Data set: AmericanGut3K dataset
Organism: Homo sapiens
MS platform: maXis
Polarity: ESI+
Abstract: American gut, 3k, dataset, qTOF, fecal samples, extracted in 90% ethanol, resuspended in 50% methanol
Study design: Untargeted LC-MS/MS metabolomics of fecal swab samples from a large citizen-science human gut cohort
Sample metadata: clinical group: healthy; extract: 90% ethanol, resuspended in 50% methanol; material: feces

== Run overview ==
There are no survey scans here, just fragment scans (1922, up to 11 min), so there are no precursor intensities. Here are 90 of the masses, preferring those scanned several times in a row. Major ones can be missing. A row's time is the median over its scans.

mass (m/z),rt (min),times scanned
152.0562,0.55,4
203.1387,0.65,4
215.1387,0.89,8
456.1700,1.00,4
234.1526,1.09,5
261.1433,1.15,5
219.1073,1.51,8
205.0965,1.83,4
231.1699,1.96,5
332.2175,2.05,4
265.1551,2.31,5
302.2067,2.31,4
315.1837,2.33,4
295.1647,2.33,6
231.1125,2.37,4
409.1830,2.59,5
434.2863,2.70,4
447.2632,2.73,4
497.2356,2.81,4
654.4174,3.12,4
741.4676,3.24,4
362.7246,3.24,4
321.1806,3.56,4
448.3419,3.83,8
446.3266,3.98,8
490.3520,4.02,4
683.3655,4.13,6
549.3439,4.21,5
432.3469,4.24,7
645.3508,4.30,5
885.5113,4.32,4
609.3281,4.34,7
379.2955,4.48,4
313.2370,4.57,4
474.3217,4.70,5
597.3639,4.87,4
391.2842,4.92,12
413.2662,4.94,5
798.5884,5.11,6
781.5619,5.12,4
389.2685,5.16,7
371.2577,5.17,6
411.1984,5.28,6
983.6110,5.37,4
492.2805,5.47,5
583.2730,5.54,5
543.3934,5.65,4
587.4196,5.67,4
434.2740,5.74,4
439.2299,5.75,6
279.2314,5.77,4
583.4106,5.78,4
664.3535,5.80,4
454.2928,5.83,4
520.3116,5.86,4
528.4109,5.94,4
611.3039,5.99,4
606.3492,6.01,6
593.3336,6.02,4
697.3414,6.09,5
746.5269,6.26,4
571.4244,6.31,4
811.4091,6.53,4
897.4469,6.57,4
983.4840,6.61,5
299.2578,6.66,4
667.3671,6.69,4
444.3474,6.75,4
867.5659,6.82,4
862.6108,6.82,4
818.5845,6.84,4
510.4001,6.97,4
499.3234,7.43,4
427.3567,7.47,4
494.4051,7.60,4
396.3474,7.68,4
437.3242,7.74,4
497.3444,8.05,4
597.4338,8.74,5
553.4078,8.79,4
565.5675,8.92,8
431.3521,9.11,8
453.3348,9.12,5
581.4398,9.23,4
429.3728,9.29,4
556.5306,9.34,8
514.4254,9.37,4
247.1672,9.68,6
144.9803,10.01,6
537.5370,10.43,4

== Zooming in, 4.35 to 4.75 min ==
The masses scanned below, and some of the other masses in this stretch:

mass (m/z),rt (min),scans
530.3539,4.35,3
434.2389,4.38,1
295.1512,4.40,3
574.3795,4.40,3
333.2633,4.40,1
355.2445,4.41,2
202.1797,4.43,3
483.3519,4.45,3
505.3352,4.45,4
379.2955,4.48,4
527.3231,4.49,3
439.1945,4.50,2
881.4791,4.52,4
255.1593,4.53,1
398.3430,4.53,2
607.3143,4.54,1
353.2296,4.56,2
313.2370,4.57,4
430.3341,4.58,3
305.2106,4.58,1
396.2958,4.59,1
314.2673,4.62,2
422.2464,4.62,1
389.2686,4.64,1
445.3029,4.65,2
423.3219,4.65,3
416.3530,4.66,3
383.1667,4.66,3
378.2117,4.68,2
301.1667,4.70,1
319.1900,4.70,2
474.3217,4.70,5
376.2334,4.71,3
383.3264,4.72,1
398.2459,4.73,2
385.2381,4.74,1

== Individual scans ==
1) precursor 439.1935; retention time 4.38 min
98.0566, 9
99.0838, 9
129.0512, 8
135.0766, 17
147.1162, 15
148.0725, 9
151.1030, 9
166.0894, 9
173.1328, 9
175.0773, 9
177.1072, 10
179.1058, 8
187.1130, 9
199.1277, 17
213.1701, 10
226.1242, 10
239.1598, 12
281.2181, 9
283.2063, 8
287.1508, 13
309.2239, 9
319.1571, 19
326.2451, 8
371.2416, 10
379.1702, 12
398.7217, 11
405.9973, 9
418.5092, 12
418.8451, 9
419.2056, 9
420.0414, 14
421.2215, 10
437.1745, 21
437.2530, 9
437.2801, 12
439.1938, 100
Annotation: Best ion formula, uncertain: C20H32NaO9+. A better scan would help confirm this.

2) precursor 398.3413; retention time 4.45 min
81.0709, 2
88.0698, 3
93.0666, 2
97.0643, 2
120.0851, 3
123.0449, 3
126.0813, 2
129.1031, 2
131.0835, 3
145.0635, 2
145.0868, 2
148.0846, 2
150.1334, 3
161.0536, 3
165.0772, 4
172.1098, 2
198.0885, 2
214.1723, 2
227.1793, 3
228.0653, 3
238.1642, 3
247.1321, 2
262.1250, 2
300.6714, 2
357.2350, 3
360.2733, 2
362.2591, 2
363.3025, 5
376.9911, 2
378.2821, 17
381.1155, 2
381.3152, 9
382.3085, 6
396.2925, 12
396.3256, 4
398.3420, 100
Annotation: Best ion formula, uncertain: C27H44NO+. A better scan would help confirm this.

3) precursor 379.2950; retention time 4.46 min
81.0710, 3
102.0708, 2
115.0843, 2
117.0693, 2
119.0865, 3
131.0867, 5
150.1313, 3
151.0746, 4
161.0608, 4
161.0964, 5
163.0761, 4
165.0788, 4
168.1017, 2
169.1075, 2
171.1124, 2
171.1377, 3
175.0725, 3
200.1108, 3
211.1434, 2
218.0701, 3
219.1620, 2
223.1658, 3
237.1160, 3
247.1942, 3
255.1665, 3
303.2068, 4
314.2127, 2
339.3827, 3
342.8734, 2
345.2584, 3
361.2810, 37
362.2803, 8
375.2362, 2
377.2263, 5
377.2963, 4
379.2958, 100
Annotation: Best ion formula, uncertain: C22H39N2O3+. A better scan would help confirm this.

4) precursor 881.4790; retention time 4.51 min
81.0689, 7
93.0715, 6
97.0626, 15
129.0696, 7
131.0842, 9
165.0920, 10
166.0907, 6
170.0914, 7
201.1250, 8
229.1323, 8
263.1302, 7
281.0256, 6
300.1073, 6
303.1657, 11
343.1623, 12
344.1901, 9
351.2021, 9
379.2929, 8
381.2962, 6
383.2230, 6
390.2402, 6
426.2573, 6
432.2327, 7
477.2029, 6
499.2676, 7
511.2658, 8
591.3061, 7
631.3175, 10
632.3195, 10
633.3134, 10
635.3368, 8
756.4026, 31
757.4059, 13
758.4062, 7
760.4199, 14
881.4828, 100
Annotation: Small ions: 170.0914 C7H12N3O2+, 129.0696 C10H9+, 81.0689 C6H9+.

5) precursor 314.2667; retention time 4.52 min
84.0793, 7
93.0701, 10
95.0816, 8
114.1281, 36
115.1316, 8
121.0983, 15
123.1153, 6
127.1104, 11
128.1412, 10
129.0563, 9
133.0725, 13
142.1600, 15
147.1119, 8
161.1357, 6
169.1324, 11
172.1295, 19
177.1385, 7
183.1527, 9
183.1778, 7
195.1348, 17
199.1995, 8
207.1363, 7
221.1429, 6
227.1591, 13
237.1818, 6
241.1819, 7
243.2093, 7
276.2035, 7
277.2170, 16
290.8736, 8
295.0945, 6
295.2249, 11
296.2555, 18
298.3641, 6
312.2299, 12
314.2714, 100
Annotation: Precursor loses H2O to 296.2555. Small ions: 114.1281 C7H16N+, 93.0701 C7H9+.

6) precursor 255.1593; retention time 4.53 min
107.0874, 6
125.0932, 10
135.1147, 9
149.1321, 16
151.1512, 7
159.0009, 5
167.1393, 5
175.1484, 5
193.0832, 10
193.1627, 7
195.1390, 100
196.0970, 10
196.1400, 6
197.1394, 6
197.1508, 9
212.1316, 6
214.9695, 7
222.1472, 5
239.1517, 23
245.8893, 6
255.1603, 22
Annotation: Best ion formula, uncertain: C14H23O4+. A better scan would help confirm this.

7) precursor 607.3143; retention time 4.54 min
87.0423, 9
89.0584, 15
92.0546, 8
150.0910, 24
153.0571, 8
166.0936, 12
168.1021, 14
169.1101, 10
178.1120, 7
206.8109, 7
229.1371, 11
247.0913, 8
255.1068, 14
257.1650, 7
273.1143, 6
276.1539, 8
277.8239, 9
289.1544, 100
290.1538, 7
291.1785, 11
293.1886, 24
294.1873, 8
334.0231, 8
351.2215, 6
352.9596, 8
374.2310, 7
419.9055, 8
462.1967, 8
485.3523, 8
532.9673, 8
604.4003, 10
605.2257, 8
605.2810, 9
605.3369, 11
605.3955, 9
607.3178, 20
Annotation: Best ion formula, uncertain: C33H43N4O7+. A better scan would help confirm this. Confidence 0.65.
Peaks:
- 607.3178 = C33H43N4O7+ precursor
- 374.2310 = C22H32NO4+
- 351.2215 = C14H31N4O6+
- 293.1886 = C21H25O+
- 291.1785 = C14H27O6+
- 290.1538 = C20H20NO+
- 289.1544 = C16H21N2O3+
- 276.1539 = C11H22N3O5+
- 257.1650 = C16H21N2O+
- 255.1068 = C10H15N4O4+
- 247.0913 = C9H15N2O6+
- 168.1021 = C9H14NO2+
- 150.0910 = C9H12NO+

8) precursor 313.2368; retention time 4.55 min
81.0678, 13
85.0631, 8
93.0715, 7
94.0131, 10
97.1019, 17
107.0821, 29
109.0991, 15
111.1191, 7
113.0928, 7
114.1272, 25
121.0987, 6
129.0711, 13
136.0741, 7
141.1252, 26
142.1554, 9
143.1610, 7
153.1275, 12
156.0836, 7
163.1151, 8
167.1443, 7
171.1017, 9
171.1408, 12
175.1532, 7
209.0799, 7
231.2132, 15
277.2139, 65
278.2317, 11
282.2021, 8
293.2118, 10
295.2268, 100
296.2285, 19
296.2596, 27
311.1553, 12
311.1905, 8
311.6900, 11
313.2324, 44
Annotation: Ion C18H33O4+, likely [M+H]+ of C18H32O4; structure open.

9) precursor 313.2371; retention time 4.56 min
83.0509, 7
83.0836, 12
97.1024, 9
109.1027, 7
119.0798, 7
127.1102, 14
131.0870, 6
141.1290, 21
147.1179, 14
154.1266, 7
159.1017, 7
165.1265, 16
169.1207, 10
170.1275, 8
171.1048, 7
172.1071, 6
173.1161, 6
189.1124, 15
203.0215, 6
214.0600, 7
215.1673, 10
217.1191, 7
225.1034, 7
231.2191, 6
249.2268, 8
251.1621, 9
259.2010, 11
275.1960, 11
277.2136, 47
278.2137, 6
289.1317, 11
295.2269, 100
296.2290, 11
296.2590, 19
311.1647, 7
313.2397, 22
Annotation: Composition C18H33O4+; not identified further. A better scan would help confirm this.

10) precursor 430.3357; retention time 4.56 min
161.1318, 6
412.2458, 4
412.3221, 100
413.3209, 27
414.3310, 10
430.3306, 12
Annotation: Small ions: 161.1318 C12H17+. Tentative formulas, best first: C24H48NO3S+, score 0.36.

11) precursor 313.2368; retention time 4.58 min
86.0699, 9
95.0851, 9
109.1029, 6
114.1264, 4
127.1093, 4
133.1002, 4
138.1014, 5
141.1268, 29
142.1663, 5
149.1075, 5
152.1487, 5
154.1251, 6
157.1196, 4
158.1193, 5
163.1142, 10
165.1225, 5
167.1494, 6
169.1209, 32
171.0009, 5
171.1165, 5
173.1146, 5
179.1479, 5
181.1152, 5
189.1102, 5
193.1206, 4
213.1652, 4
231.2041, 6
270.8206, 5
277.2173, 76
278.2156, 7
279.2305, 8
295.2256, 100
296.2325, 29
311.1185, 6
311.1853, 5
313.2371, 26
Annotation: Ion C18H33O4+, likely [M+H]+ of C18H32O4; structure open. Confidence 0.83.
Peaks:
- 313.2371 = C18H33O4+ precursor
- 295.2256 = C18H31O3+ (H2O lost)
- 277.2173 = C18H29O2+ (2 H2O lost)
- 171.1165 = C13H15+
- 169.1209 = C10H17O2+ (C8H16O2 lost)
- 141.1268 = C9H17O+ (C9H16O3 lost)
- 133.1002 = C10H13+
- 95.0851 = C7H11+

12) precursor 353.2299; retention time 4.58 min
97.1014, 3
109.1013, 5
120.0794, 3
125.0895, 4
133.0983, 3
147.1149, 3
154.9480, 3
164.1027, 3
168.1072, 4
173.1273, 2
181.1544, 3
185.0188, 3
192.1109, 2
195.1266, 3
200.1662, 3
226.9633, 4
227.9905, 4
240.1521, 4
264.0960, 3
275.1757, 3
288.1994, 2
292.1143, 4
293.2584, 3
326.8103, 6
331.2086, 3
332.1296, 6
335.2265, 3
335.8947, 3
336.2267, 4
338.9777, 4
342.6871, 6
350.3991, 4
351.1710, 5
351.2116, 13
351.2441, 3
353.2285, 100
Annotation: Small ions: 109.1013 C8H13+, 97.1014 C7H13+.

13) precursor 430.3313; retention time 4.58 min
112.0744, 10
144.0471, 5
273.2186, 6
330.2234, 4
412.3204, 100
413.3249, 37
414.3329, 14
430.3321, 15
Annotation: Composition C27H44NO3+; not identified further. A better scan would help confirm this. Confidence 0.93.
Peaks:
- 430.3321 = C27H44NO3+ precursor
- 412.3204 = C27H42NO2+ (H2O lost)

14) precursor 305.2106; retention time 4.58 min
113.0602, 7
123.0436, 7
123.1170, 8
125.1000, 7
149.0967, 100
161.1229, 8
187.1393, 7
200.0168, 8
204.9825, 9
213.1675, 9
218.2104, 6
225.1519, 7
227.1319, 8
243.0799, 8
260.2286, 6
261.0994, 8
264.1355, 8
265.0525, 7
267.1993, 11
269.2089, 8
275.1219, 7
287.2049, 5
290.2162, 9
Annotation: Composition C19H29O3+; not identified further. Confidence 0.91.
Peaks:
- 149.0967 = C10H13O+ (C9H16O2 lost)
- 123.1170 = C9H15+ (C10H14O3 lost)
- 123.0436 = C7H7O2+ (C12H22O lost)
- 113.0602 = C6H9O2+ (C13H20O lost)

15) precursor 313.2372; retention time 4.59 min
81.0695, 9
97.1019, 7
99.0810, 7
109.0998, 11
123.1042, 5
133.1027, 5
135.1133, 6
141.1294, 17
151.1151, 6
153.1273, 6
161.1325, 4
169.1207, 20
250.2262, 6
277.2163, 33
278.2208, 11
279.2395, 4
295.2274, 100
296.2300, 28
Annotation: Composition C18H33O4+; not identified further. A better scan would help confirm this. Confidence 0.97.
Peaks:
- 295.2274 = C18H31O3+ (H2O lost)
- 277.2163 = C18H29O2+ (2 H2O lost)
- 161.1325 = C12H17+
- 153.1273 = C10H17O+ (C8H16O3 lost)
- 99.0810 = C6H11O+
- 97.1019 = C7H13+
- 81.0695 = C6H9+

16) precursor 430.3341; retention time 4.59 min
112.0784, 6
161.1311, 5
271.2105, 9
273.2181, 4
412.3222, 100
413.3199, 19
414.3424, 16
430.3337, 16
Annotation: Best ion formula, uncertain: C27H44NO3+. A better scan would help confirm this. Confidence 0.74.
Peaks:
- 430.3337 = C27H44NO3+ precursor
- 412.3222 = C27H42NO2+ (H2O lost)
- 161.1311 = C12H17+

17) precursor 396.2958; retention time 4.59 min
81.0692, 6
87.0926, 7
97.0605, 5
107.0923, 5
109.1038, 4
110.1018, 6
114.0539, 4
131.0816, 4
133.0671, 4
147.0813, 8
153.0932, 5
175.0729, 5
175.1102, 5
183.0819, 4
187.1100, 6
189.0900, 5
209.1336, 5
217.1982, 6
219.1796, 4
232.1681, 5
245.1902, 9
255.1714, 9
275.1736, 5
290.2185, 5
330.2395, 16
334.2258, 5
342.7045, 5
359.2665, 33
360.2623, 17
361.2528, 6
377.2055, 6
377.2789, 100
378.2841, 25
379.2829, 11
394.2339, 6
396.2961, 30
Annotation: Small ions: 81.0692 C6H9+.

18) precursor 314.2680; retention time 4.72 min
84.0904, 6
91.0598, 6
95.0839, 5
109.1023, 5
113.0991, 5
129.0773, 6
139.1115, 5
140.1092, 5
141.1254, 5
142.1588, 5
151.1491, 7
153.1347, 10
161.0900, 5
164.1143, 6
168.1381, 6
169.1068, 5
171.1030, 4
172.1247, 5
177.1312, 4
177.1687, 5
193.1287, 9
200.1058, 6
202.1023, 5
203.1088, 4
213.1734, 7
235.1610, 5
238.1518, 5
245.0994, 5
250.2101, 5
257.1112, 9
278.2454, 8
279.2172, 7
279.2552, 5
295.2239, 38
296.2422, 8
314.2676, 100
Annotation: Best ion formula, uncertain: C18H36NO3+. A better scan would help confirm this.

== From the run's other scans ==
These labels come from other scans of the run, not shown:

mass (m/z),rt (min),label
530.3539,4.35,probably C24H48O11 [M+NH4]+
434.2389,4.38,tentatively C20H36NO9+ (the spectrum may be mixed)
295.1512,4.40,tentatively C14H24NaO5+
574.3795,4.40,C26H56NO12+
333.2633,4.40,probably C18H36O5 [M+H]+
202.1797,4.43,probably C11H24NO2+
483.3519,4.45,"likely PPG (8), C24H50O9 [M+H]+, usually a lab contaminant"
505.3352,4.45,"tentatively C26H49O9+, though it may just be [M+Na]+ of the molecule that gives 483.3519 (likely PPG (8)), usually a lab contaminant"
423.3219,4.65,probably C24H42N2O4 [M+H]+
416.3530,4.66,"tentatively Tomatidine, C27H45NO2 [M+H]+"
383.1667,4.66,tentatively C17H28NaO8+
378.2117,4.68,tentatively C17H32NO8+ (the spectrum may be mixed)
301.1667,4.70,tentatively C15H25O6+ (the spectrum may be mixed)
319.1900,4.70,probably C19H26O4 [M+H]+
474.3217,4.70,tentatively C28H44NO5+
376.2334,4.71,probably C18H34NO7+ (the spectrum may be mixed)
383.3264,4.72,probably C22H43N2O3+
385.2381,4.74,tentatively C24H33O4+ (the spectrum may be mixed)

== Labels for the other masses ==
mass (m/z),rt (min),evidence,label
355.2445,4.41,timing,probably [M+Na]+ of the molecule that gives 333.2633 (C18H36O5)
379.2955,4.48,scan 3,tentatively C22H39N2O3+
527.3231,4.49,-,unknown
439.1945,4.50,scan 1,tentatively C20H32NaO9+
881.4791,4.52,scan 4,unknown
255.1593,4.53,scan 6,tentatively C14H23O4+
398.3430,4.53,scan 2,tentatively C27H44NO+
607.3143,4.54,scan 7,tentatively C33H43N4O7+
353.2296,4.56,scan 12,unknown
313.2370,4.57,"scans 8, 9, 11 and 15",probably C18H32O4 [M+H]+
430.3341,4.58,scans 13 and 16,probably C27H44NO3+
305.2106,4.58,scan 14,C19H29O3+
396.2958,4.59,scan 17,unknown
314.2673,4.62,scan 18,tentatively C18H36NO3+
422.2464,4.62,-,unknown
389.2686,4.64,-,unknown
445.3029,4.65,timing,probably [M+Na]+ of the molecule that gives 423.3219 (C24H42N2O4)
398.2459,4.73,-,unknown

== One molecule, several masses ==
- At 4.40 min, 2 masses probably come from one molecule, C18H36O5: 333.2633 [M+H]+ and 355.2445 [M+Na]+.
- At 4.65 min, 2 masses probably come from one molecule, C24H42N2O4: 423.3219 [M+H]+ and 445.3029 [M+Na]+.